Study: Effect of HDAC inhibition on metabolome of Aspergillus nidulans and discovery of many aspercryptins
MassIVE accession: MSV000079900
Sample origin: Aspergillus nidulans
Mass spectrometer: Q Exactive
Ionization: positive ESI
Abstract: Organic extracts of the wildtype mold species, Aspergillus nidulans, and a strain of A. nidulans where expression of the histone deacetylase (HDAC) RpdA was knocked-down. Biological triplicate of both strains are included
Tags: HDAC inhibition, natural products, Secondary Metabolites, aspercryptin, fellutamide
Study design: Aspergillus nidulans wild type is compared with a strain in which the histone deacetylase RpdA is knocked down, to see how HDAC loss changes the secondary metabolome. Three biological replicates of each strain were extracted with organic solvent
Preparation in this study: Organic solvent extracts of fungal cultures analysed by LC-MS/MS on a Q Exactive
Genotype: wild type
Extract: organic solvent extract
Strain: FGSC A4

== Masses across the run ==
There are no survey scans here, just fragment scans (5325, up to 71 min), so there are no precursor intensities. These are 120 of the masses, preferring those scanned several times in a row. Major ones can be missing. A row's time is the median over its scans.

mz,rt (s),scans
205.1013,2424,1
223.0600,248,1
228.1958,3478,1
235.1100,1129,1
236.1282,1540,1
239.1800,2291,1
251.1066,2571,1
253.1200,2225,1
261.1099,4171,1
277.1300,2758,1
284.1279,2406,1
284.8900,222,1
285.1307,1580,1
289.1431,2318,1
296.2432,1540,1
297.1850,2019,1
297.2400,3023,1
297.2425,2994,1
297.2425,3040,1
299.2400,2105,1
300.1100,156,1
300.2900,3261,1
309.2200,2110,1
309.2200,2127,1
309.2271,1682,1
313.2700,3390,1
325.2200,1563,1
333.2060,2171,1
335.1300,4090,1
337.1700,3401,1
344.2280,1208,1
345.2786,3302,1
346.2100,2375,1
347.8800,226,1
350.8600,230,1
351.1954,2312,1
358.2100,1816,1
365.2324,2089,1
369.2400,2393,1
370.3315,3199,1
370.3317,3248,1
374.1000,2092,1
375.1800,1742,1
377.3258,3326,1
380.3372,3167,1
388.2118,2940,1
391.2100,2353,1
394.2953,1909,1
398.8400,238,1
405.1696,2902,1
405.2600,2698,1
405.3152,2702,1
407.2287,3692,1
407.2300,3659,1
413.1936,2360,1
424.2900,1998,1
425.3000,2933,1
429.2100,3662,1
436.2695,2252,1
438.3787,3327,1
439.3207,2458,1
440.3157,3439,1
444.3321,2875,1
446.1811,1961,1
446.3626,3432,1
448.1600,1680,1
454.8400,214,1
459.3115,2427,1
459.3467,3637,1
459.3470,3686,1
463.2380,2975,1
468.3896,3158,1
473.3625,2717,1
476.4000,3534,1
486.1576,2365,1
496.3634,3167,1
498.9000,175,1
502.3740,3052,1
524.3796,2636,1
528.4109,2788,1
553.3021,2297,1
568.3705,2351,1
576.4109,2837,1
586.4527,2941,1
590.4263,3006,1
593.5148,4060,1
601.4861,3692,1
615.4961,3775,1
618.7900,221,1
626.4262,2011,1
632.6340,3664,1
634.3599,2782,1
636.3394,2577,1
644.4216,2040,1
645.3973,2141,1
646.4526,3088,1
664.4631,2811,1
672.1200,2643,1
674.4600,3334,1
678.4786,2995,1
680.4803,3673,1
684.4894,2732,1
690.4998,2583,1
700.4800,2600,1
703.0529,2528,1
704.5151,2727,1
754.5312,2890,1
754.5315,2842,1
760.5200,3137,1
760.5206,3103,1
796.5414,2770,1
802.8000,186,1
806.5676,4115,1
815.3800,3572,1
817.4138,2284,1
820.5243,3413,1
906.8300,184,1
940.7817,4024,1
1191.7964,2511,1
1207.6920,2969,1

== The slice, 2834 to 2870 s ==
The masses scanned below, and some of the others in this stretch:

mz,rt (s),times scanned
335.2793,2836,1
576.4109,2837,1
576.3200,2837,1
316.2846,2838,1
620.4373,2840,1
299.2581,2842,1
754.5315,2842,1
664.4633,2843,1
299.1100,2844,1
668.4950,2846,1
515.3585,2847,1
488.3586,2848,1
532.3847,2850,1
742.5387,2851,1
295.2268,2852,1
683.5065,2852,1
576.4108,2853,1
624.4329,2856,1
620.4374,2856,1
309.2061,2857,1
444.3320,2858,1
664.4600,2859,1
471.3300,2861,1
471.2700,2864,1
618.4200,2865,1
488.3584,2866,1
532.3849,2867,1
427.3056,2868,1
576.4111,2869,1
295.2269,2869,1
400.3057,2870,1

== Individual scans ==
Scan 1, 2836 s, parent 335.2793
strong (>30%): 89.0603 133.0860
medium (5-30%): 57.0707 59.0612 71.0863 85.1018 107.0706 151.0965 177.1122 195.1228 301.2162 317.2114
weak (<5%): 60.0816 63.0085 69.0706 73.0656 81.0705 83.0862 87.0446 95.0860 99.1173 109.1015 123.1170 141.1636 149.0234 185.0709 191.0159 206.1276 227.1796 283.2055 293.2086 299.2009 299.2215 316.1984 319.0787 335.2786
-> Likely formula C18H38O5 ([M+H]+, ion C18H39O5+). Estimated probability 0.95. Likely class: Organooxygen compounds.
Annotated peaks:
  57.0707 = C4H9+
  71.0863 = C5H11+
  83.0862 = C6H11+
  85.1018 = C6H13+
  107.0706 = C4H11O3+
  151.0965 = C6H15O4+
  195.1228 = C8H19O5+
  335.2786 = C18H39O5+ precursor

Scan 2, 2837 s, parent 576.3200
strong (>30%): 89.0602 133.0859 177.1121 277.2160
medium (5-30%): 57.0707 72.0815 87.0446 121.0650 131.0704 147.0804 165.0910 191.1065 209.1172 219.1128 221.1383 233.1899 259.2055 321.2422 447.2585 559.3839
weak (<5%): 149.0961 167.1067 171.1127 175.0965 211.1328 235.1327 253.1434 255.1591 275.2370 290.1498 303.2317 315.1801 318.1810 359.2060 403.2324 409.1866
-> Fragments with one fitting formula: 133.0859 C6H13O3+, 131.0704 C6H11O3+, 121.0650 C8H9O+, 89.0602 C4H9O2+, 87.0446 C4H7O2+, 72.0815 C4H10N+. Formula candidates: C28H50NO9S+, score 0.11.

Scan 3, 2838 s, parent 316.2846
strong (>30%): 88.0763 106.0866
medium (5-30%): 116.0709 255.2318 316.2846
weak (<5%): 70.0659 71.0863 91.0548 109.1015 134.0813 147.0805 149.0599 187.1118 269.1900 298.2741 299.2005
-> [M+H]+ of C18H37NO3; probably N,N-bis(2-hydroxyethyl)tetradecanamide, CCCCCCCCCCCCCC(=O)N(CCO)CCO or a near isomer. Estimated probability 0.73. Likely class: Fatty Acyls.
Annotated peaks:
  88.0763 = C4H10NO+
  106.0866 = C4H12NO2+
  116.0709 = C5H10NO2+
  255.2318 = C16H31O2+ (loss of C2H7NO)
  316.2846 = C18H38NO3+ precursor

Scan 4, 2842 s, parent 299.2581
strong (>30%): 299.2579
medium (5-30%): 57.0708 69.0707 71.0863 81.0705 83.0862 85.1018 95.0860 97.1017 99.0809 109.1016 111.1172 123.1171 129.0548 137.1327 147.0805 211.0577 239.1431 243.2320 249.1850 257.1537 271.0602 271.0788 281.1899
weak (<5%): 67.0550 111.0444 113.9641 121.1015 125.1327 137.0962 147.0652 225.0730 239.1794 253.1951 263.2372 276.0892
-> The ion is C18H35O3+. Estimated probability 0.99.
Annotated peaks:
  57.0708 = C4H9+
  67.0550 = C5H7+
  69.0707 = C5H9+
  71.0863 = C5H11+
  81.0705 = C6H9+
  83.0862 = C6H11+
  85.1018 = C6H13+
  95.0860 = C7H11+
  97.1017 = C7H13+
  99.0809 = C6H11O+
  109.1016 = C8H13+
  111.0444 = C6H7O2+
  111.1172 = C8H15+
  121.1015 = C9H13+
  123.1171 = C9H15+
  125.1327 = C9H17+
  129.0548 = C6H9O3+
  137.0962 = C9H13O+
  137.1327 = C10H17+
  243.2320 = C15H31O2+ (loss of C3H4O)
  263.2372 = C18H31O+ (loss of 2 H2O)
  299.2579 = C18H35O3+ precursor

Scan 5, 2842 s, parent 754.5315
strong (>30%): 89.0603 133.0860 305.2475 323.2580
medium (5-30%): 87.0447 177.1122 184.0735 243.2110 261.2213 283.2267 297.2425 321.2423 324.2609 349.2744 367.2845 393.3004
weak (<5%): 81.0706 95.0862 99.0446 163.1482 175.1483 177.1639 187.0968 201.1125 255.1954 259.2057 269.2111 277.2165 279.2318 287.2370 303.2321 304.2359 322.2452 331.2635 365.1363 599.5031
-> Likely formula C38H72O13 ([M+NH4]+, ion C38H76NO13+). Estimated probability 0.81.
Annotated peaks:
  87.0447 = C4H7O2+
  89.0603 = C4H9O2+
  133.0860 = C6H13O3+
  163.1482 = C12H19+
  177.1122 = C8H17O4+
  243.2110 = C18H27+
  261.2213 = C18H29O+
  283.2267 = C17H31O3+
  297.2425 = C18H33O3+
  305.2475 = C20H33O2+
  321.2423 = C20H33O3+
  323.2580 = C20H35O3+
  349.2744 = C22H37O3+
  367.2845 = C22H39O4+
  393.3004 = C24H41O4+

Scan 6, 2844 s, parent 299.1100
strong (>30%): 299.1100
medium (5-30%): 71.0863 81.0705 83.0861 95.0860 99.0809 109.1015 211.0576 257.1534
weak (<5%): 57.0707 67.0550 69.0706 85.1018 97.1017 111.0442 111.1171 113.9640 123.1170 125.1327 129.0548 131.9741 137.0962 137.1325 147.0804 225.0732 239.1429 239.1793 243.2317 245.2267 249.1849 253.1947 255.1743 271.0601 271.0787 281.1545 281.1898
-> Ion formula probably C12H20NaO7+. A better scan would help confirm this. Estimated probability 0.78.
Candidates for C12H20O7 [M+Na]+, with the chance of each:
  Triethyl citrate, CCOC(=O)CC(O)(CC(=O)OCC)C(=O)OCC 0.14
  CC(C)OC(=O)CC(O)(CC(=O)O)C(=O)OC(C)C 0.05
  CC(C)OC(=O)CC(O)(CC(=O)OC(C)C)C(=O)O 0.03
  other 0.78
Annotated peaks:
  57.0707 = C4H9+
  67.0550 = C5H7+
  69.0706 = C5H9+
  71.0863 = C5H11+
  81.0705 = C6H9+
  83.0861 = C6H11+
  85.1018 = C6H13+
  95.0860 = C7H11+
  97.1017 = C7H13+
  99.0809 = C6H11O+
  109.1015 = C8H13+
  111.0442 = C6H7O2+
  111.1171 = C8H15+
  123.1170 = C9H15+
  125.1327 = C9H17+
  129.0548 = C6H9O3+
  137.0962 = C9H13O+
  137.1325 = C10H17+
  147.0804 = C10H11O+
  211.0576 = C8H12NaO5+ (loss of C4H8O2)
  225.0732 = C9H14NaO5+ (loss of C3H6O2)
  271.0787 = C10H16NaO7+ (loss of C2H4)
  299.1100 = C12H20NaO7+ precursor

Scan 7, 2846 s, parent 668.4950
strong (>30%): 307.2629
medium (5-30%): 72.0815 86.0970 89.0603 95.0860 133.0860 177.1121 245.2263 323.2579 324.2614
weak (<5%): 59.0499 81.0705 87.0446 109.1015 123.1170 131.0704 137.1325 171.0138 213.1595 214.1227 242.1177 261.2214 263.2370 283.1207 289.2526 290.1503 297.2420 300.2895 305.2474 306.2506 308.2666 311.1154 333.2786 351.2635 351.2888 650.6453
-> Ion formula probably C34H70NO11+. Estimated probability 0.73.
Candidates for C34H66O11 [M+NH4]+, with the chance of each:
  CCCCCCC(O)CC=CCCCCCCCC(=O)OCCOCCOCCOCCOCCOCCOCCOCCO (in silico) 0.12
  other 0.88
Annotated peaks:
  81.0705 = C6H9+
  87.0446 = C4H7O2+
  89.0603 = C4H9O2+
  95.0860 = C7H11+
  109.1015 = C8H13+
  133.0860 = C6H13O3+
  177.1121 = C8H17O4+
  245.2263 = C18H29+
  307.2629 = C20H35O2+
  323.2579 = C20H35O3+

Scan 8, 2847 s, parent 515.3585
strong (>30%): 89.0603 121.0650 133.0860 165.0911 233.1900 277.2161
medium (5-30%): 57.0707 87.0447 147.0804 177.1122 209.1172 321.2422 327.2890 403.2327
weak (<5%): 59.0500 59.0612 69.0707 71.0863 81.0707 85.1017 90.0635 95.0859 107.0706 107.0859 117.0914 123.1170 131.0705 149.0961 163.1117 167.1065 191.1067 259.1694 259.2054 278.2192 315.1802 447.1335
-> Likely CC(C)(C)CC(C)(C)c1ccc(OCCOCCOCCOCCOCCOCCOCCO)cc1 (C28H50O8, [M+H]+). Estimated probability 0.70. Likely class: Benzene and substituted derivatives.
Candidates for C28H50O8 [M+H]+, with the chance of each:
  CC(C)(C)CC(C)(C)c1ccc(OCCOCCOCCOCCOCCOCCOCCO)cc1 0.70
  other 0.30
Annotated peaks:
  57.0707 = C4H9+ from *C(C)(C)C
  71.0863 = C5H11+ from *CC(C)(C)C
  87.0447 = C4H7O2+
  121.0650 = C8H9O+
  131.0705 = C6H11O3+
  147.0804 = C10H11O+
  165.0911 = C10H13O2+
  209.1172 = C12H17O3+
  233.1900 = C16H25O+ from *CCOc1ccc(C(C)(C)CC(C)(C)C)cc1
  277.2161 = C18H29O2+ from *CCOCCOc1ccc(C(C)(C)CC(C)(C)C)cc1
  321.2422 = C20H33O3+ from *CCOCCOCCOc1ccc(C(C)(C)CC(C)(C)C)cc1
  403.2327 = C20H35O8+ from *c1ccc(OCCOCCOCCOCCOCCOCCOCCO)cc1

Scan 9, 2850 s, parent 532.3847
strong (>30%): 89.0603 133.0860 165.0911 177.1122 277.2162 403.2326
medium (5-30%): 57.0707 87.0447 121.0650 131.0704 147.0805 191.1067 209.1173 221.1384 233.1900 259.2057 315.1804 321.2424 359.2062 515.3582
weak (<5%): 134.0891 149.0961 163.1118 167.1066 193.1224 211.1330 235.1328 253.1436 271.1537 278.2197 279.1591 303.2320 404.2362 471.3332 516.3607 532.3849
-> Comes out with scan 8, and the two masses fit one molecule, C28H50O8, as [M+H]+ there and [M+NH4]+ here. That would make the ion C28H54NO8+.
Annotated peaks:
  57.0707 = C4H9+
  87.0447 = C4H7O2+
  121.0650 = C8H9O+
  131.0704 = C6H11O3+
  147.0805 = C10H11O+
  165.0911 = C10H13O2+
  167.1066 = C10H15O2+
  191.1067 = C12H15O2+
  209.1173 = C12H17O3+
  233.1900 = C16H25O+
  259.2057 = C18H27O+
  277.2162 = C18H29O2+
  315.1804 = C16H27O6+
  359.2062 = C18H31O7+
  403.2326 = C20H35O8+
  515.3582 = C28H51O8+ (loss of NH3)
  532.3849 = C28H54NO8+ precursor

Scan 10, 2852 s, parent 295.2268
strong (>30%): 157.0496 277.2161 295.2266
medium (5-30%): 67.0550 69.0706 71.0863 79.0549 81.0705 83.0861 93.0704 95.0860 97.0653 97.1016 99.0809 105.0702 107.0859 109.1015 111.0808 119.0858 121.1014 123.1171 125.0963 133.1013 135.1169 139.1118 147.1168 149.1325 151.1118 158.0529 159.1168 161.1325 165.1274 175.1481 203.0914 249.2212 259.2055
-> The ion is C18H31O3+. Estimated probability 1.00.
Annotated peaks:
  67.0550 = C5H7+
  69.0706 = C5H9+
  71.0863 = C5H11+
  79.0549 = C6H7+
  81.0705 = C6H9+
  83.0861 = C6H11+
  93.0704 = C7H9+
  95.0860 = C7H11+
  97.0653 = C6H9O+
  97.1016 = C7H13+
  99.0809 = C6H11O+
  105.0702 = C8H9+
  107.0859 = C8H11+
  109.1015 = C8H13+
  111.0808 = C7H11O+
  119.0858 = C9H11+
  121.1014 = C9H13+
  123.1171 = C9H15+
  125.0963 = C8H13O+
  133.1013 = C10H13+
  135.1169 = C10H15+
  139.1118 = C9H15O+
  147.1168 = C11H15+
  149.1325 = C11H17+
  151.1118 = C10H15O+
  159.1168 = C12H15+
  161.1325 = C12H17+
  165.1274 = C11H17O+
  175.1481 = C13H19+
  249.2212 = C17H29O+ (loss of CH2O2)
  259.2055 = C18H27O+ (loss of 2 H2O)
  277.2161 = C18H29O2+ (loss of H2O)
  295.2266 = C18H31O3+ precursor

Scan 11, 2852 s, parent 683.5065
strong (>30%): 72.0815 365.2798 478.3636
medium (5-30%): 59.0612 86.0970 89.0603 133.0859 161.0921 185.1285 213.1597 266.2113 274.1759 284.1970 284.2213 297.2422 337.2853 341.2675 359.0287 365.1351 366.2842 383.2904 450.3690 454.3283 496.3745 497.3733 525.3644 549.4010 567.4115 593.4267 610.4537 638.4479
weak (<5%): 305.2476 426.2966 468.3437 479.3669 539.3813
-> Fragments with one fitting formula: 161.0921 C6H13N2O3+, 133.0859 C6H13O3+, 89.0603 C4H9O2+, 86.0970 C5H12N+, 72.0815 C4H10N+. Formula candidates: C35H67N6O7+, score 0.19.

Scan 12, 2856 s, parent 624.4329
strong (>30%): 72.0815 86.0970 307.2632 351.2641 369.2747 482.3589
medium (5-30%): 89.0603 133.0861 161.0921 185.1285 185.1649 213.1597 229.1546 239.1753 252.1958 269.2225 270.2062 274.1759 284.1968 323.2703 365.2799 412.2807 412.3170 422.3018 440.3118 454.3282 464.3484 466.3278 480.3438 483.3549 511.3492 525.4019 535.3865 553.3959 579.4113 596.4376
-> [M+H]+ of C32H57N5O7; a weak lead is emericellamide F, CCCCCCCCC(C)C1CC(=O)NCC(=O)NC(C(C)C)C(=O)NC(CC(C)C)C(=O)NC(C)C(=O)NC(C)C(=O)O1 or something close to it. Estimated probability 0.51. Likely class: Peptidomimetics.
Candidates for C32H57N5O7 [M+H]+, with the chance of each:
  emericellamide F, CCCCCCCCC(C)C1CC(=O)NCC(=O)NC(C(C)C)C(=O)NC(CC(C)C)C(=O)NC(C)C(=O)NC(C)C(=O)O1 0.24
  emericellamide E, CCCCCCCCCC1OC(=O)C(C)NC(=O)C(C)NC(=O)C(CC(C)C)NC(=O)C(C(C)C)NC(=O)CNC(=O)C1C 0.11
  other 0.65
Annotated peaks:
  72.0815 = C4H10N+
  86.0970 = C5H12N+
  161.0921 = C6H13N2O3+
  185.1285 = C9H17N2O2+
  185.1649 = C10H21N2O+
  213.1597 = C11H21N2O2+
  229.1546 = C11H21N2O3+
  239.1753 = C13H23N2O2+
  252.1958 = C15H26NO2+
  269.2225 = C15H29N2O2+
  270.2062 = C15H28NO3+
  274.1759 = C12H24N3O4+
  284.1968 = C14H26N3O3+
  307.2632 = C20H35O2+
  323.2703 = C19H35N2O2+
  412.2807 = C21H38N3O5+
  412.3170 = C22H42N3O4+
  422.3018 = C23H40N3O4+
  440.3118 = C23H42N3O5+
  454.3282 = C24H44N3O5+
  464.3484 = C26H46N3O4+
  466.3278 = C25H44N3O5+
  480.3438 = C26H46N3O5+
  482.3589 = C26H48N3O5+
  483.3549 = C25H47N4O5+
  511.3492 = C26H47N4O6+
  525.4019 = C28H53N4O5+ (loss of C4H5NO2)
  535.3865 = C29H51N4O5+ (loss of C3H7NO2)
  553.3959 = C29H53N4O6+ (loss of C3H5NO)
  579.4113 = C31H55N4O6+ (loss of CH3NO)
  596.4376 = C31H58N5O6+ (loss of CO)

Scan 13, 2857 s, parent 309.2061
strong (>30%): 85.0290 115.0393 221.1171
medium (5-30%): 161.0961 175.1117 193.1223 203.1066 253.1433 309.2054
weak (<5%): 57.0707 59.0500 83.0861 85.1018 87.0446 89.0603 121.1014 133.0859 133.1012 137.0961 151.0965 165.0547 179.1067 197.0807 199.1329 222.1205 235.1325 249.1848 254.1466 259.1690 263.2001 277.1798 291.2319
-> The ion is C18H29O4+. Estimated probability 0.97.
Annotated peaks:
  85.0290 = C4H5O2+
  115.0393 = C5H7O3+
  151.0965 = C6H15O4+
  161.0961 = C11H13O+
  175.1117 = C12H15O+
  193.1223 = C12H17O2+
  221.1171 = C13H17O3+ (loss of C5H12O)
  253.1433 = C14H21O4+ (loss of C4H8)
  309.2054 = C18H29O4+ precursor

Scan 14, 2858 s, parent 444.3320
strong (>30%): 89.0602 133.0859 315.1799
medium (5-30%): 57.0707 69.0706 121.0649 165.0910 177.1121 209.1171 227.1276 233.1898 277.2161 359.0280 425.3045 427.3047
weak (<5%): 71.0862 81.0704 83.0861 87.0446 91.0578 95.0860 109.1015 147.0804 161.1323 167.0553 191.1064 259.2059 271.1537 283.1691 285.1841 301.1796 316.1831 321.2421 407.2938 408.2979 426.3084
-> The ion is C24H46NO6+. Estimated probability 1.00. Likely class: Benzene and substituted derivatives.
Annotated peaks:
  57.0707 = C4H9+
  69.0706 = C5H9+
  121.0649 = C8H9O+
  165.0910 = C10H13O2+
  209.1171 = C12H17O3+
  227.1276 = C12H19O4+
  233.1898 = C16H25O+

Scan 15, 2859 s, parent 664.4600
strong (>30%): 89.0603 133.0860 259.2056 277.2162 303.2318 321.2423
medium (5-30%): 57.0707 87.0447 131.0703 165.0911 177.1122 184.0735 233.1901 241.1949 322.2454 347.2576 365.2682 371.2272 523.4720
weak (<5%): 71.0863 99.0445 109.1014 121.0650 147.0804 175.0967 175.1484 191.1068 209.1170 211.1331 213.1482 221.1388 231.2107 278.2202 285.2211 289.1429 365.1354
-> [M+NH4]+ of C34H62O11; a weak lead is CCCCCCCCc1ccc(OCCOCCOCCOCCOCCOCCOCCOCCOCCOCCO)cc1 or something close to it. Estimated probability 0.52.
Candidates for C34H62O11 [M+NH4]+, with the chance of each:
  CCCCCCCCc1ccc(OCCOCCOCCOCCOCCOCCOCCOCCOCCOCCO)cc1 0.08
  Oxtoxynol-10, CC(C)(C)CC(C)(C)c1ccc(OCCOCCOCCOCCOCCOCCOCCOCCOCCOCCO)cc1 0.07
  other 0.85
Annotated peaks:
  57.0707 = C4H9+
  87.0447 = C4H7O2+
  89.0603 = C4H9O2+
  99.0445 = C5H7O2+
  131.0703 = C6H11O3+
  133.0860 = C6H13O3+
  147.0804 = C10H11O+
  165.0911 = C10H13O2+
  175.0967 = C8H15O4+
  175.1484 = C13H19+
  177.1122 = C8H17O4+
  209.1170 = C12H17O3+
  231.2107 = C17H27+
  233.1901 = C16H25O+
  241.1949 = C18H25+
  259.2056 = C18H27O+
  277.2162 = C18H29O2+
  285.2211 = C20H29O+
  303.2318 = C20H31O2+
  321.2423 = C20H33O3+
  523.4720 = C33H63O4+

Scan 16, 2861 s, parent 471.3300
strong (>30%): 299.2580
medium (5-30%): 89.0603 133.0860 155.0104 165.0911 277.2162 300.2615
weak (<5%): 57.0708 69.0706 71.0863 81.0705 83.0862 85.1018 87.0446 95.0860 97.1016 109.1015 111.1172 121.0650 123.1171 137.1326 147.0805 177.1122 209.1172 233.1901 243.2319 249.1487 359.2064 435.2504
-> Fragments with one fitting formula: 133.0860 C6H13O3+, 89.0603 C4H9O2+. Formula candidates: C26H47O7+, score 0.18.

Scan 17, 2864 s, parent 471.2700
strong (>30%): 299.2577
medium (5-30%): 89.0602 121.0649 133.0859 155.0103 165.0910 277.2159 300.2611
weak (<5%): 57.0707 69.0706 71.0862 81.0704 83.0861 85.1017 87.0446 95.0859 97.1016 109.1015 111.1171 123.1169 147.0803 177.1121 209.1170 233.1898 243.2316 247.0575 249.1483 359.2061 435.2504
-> The ion is C21H44O9P+.

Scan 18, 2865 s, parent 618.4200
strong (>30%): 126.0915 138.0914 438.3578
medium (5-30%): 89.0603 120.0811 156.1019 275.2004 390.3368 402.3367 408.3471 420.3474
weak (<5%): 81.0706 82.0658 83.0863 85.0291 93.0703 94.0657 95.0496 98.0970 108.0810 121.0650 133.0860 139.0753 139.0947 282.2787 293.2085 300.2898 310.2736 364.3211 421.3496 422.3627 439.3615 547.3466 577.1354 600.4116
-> Probably HexCer 26:2;O4, C32H59NO10, as [M+H]+. Estimated probability 0.83.
Annotated peaks:
  89.0603 = C4H9O2+
  120.0811 = C8H10N+
  126.0915 = C7H12NO+
  138.0914 = C8H12NO+
  156.1019 = C8H14NO2+
  275.2004 = C18H27O2+
  300.2898 = C18H38NO2+
  390.3368 = C25H44NO2+
  408.3471 = C25H46NO3+
  420.3474 = C26H46NO3+
  438.3578 = C26H48NO4+

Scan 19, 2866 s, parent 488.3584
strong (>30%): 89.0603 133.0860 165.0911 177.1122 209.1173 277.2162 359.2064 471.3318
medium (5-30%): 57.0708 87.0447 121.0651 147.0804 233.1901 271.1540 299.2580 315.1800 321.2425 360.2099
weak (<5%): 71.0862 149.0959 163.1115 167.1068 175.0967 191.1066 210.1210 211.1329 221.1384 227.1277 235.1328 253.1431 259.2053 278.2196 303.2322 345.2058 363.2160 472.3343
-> Likely CC(C)(C)CC(C)(C)c1ccc(OCCOCCOCCOCCOCCOCCO)cc1 (C26H46O7, [M+NH4]+). Estimated probability 0.78. Likely class: Benzene and substituted derivatives.
Candidates for C26H46O7 [M+NH4]+, with the chance of each:
  CC(C)(C)CC(C)(C)c1ccc(OCCOCCOCCOCCOCCOCCO)cc1 0.78
  other 0.22
Annotated peaks:
  57.0708 = C4H9+ from *C(C)(C)C
  87.0447 = C4H7O2+
  121.0651 = C8H9O+
  147.0804 = C10H11O+
  165.0911 = C10H13O2+
  167.1068 = C10H15O2+
  191.1066 = C12H15O2+
  209.1173 = C12H17O3+
  233.1901 = C16H25O+ from *CCOc1ccc(C(C)(C)CC(C)(C)C)cc1
  271.1540 = C14H23O5+
  299.2580 = C18H35O3+
  315.1800 = C16H27O6+
  359.2064 = C18H31O7+ from *c1ccc(OCCOCCOCCOCCOCCOCCO)cc1
  471.3318 = C26H47O7+ (loss of NH3)

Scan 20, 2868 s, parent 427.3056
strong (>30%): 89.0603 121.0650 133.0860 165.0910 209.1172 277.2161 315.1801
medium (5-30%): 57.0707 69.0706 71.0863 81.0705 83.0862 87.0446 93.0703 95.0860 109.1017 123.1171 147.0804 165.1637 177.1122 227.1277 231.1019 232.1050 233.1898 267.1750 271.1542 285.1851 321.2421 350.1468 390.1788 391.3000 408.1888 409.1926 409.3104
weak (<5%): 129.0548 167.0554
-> [M+H]+ of C24H42O6; best candidate, uncertain: CC(C)(C)CC(C)(C)c1ccc(OCCOCCOCCOCCOCCO)cc1. Estimated probability 0.67. Likely class: Benzene and substituted derivatives.
Candidates for C24H42O6 [M+H]+, with the chance of each:
  CC(C)(C)CC(C)(C)c1ccc(OCCOCCOCCOCCOCCO)cc1 0.67
  other 0.33
Annotated peaks:
  57.0707 = C4H9+
  69.0706 = C5H9+
  71.0863 = C5H11+
  81.0705 = C6H9+
  83.0862 = C6H11+
  87.0446 = C4H7O2+
  93.0703 = C7H9+
  95.0860 = C7H11+
  109.1017 = C8H13+
  121.0650 = C8H9O+
  123.1171 = C9H15+
  129.0548 = C6H9O3+
  147.0804 = C10H11O+
  165.0910 = C10H13O2+
  165.1637 = C12H21+
  167.0554 = C5H11O6+
  209.1172 = C12H17O3+
  227.1277 = C12H19O4+
  231.1019 = C14H15O3+
  233.1898 = C16H25O+
  271.1542 = C14H23O5+
  277.2161 = C18H29O2+
  315.1801 = C16H27O6+
  321.2421 = C20H33O3+

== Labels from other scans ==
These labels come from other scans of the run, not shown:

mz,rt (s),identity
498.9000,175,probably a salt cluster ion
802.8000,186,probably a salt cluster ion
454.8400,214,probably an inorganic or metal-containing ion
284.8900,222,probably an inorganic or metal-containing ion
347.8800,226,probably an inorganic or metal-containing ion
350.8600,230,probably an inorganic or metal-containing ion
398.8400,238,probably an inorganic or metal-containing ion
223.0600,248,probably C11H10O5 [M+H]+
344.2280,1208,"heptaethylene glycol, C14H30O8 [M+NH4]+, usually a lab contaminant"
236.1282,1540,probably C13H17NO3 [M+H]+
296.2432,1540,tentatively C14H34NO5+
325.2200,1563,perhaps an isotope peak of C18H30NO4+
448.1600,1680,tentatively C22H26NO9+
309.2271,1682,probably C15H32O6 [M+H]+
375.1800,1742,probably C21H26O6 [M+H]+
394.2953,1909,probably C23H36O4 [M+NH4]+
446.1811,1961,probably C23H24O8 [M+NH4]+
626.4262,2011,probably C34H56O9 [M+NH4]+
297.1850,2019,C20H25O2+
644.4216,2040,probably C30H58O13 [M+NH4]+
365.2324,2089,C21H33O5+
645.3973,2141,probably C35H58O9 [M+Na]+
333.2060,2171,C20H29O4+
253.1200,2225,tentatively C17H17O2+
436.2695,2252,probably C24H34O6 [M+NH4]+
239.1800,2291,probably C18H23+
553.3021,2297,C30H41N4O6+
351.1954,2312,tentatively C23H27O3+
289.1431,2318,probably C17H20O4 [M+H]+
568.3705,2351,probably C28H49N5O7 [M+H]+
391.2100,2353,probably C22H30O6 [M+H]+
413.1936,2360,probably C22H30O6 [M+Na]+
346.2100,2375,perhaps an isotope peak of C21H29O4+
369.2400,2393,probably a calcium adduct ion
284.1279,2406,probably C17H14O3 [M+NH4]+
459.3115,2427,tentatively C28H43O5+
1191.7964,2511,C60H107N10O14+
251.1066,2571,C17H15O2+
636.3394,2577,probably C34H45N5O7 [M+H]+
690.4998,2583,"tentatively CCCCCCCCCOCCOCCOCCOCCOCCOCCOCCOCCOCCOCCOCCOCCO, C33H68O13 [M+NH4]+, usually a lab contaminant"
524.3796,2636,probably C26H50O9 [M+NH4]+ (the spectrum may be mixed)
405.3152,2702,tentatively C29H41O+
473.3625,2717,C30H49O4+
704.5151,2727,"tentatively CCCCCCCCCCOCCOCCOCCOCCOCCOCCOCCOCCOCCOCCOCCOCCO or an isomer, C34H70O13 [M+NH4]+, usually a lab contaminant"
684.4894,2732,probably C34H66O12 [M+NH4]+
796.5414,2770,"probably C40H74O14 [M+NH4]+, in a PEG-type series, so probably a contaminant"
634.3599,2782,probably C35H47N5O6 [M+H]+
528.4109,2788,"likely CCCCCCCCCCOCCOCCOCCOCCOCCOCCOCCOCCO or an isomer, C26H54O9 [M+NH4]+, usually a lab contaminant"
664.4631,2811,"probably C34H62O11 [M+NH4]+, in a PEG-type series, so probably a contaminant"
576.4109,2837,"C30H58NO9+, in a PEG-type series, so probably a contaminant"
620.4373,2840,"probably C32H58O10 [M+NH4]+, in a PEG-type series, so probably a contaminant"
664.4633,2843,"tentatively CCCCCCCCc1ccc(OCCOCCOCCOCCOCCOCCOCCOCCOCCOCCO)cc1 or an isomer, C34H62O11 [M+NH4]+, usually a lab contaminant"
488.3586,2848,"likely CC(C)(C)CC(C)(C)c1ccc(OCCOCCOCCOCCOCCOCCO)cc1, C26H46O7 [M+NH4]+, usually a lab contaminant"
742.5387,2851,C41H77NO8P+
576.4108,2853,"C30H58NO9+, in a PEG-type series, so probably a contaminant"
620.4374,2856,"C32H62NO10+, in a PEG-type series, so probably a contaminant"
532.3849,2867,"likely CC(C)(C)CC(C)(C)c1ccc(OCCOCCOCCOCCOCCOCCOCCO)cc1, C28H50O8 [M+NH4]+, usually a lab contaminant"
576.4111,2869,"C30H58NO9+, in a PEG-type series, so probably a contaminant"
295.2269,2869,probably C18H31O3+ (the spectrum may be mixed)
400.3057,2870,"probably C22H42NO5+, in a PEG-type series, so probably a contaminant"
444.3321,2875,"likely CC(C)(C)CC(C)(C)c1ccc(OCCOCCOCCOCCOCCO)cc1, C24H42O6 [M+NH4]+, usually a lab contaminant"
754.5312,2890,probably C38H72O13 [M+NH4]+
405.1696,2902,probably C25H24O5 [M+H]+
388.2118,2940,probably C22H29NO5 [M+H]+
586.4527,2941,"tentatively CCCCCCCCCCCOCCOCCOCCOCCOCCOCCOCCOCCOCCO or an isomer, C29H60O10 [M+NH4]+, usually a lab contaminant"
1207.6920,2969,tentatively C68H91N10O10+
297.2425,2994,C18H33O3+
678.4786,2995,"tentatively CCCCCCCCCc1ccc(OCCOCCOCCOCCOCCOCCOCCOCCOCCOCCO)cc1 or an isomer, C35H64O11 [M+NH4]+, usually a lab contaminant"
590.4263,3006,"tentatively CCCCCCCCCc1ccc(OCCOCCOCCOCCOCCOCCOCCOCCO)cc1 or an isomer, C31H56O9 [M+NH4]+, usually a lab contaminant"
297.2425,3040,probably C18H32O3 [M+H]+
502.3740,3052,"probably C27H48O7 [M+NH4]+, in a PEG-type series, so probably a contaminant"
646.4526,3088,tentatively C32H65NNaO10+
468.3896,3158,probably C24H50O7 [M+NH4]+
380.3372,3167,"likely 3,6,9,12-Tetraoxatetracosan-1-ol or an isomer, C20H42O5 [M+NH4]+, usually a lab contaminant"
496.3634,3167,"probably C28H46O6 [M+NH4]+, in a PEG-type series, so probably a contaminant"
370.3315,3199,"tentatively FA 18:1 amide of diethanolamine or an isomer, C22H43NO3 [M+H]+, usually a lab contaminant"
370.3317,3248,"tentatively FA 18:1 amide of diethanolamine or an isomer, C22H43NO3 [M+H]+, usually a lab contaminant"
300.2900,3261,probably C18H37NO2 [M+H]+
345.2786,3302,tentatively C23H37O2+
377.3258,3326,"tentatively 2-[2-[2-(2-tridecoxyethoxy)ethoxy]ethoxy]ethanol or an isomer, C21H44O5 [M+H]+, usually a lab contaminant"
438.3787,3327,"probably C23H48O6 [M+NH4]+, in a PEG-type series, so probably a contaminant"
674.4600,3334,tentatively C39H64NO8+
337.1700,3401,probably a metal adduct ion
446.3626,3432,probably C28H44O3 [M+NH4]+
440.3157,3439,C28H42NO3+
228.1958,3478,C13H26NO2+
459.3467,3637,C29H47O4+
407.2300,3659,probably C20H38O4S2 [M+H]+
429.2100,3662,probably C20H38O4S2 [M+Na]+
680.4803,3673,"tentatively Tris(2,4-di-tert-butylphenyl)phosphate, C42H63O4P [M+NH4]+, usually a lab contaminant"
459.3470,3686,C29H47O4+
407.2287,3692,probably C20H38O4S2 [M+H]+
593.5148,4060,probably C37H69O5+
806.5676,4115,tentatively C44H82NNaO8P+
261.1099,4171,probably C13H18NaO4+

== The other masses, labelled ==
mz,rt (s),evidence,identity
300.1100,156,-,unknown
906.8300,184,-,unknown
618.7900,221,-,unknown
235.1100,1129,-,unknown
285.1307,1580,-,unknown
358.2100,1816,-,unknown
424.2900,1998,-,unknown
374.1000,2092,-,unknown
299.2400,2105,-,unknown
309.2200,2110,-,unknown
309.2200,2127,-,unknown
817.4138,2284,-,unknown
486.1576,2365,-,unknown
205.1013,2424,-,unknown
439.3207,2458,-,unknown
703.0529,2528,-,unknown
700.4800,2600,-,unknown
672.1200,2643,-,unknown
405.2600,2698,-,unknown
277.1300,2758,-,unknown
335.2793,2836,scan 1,probably C18H38O5 [M+H]+
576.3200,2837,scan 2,unknown
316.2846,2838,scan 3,"likely N,N-bis(2-hydroxyethyl)tetradecanamide or an isomer, C18H37NO3 [M+H]+, usually a lab contaminant"
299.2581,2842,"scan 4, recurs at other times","C18H35O3+ (perhaps background, or a peak's tail)"
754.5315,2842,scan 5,probably C38H72O13 [M+NH4]+
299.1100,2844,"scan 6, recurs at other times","tentatively C12H20NaO7+ (perhaps background, or a peak's tail)"
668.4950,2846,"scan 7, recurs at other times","tentatively C34H70NO11+ (perhaps background, or a peak's tail)"
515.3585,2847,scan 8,"likely CC(C)(C)CC(C)(C)c1ccc(OCCOCCOCCOCCOCCOCCOCCO)cc1, C28H50O8 [M+H]+, usually a lab contaminant"
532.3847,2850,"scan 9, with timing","probably [M+NH4]+ of the molecule that gives 515.3585 (C28H50O8), usually a lab contaminant"
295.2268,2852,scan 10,C18H31O3+
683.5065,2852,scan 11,unknown
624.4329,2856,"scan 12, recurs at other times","tentatively emericellamide F or an isomer, C32H57N5O7 [M+H]+ (perhaps background, or a peak's tail)"
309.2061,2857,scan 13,C18H29O4+
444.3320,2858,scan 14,"C24H46NO6+, in a PEG-type series, so probably a contaminant"
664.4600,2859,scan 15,"tentatively CCCCCCCCc1ccc(OCCOCCOCCOCCOCCOCCOCCOCCOCCOCCO)cc1 or an isomer, C34H62O11 [M+NH4]+, usually a lab contaminant"
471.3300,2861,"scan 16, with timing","probably [M+H]+ of the molecule that gives 488.3584 (C26H46O7), usually a lab contaminant"
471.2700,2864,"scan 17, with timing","probably C21H44O9P+, though it may just be [M+2Na-H]+ of the molecule that gives 427.3056 (tentatively CC(C)(C)CC(C)(C)c1ccc(OCCOCCOCCOCCOCCO)cc1), usually a lab contaminant"
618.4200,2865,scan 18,"likely HexCer 26:2;O4, C32H59NO10 [M+H]+"
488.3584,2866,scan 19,"likely CC(C)(C)CC(C)(C)c1ccc(OCCOCCOCCOCCOCCOCCO)cc1, C26H46O7 [M+NH4]+, usually a lab contaminant"
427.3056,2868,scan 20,"tentatively CC(C)(C)CC(C)(C)c1ccc(OCCOCCOCCOCCOCCO)cc1, C24H42O6 [M+H]+, usually a lab contaminant"
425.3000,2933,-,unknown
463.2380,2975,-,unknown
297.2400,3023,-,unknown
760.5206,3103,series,"likely a PEG-type polymer or detergent, in a series with steps of C2H4O"
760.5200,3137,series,"likely a PEG-type polymer or detergent, in a series with steps of C2H4O"
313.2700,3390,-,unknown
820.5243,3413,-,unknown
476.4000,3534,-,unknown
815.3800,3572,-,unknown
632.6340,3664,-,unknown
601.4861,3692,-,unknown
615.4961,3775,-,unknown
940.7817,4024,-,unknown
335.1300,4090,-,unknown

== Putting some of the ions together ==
- At 2847 s, 2 masses probably come from one molecule, likely CC(C)(C)CC(C)(C)c1ccc(OCCOCCOCCOCCOCCOCCOCCO)cc1 (C28H50O8), usually a lab contaminant: 515.3585 [M+H]+ and 532.3847 [M+NH4]+.
- At 2866 s, 2 masses probably come from one molecule, likely CC(C)(C)CC(C)(C)c1ccc(OCCOCCOCCOCCOCCOCCO)cc1 (C26H46O7), usually a lab contaminant: 488.3584 [M+NH4]+ and 471.3300 [M+H]+.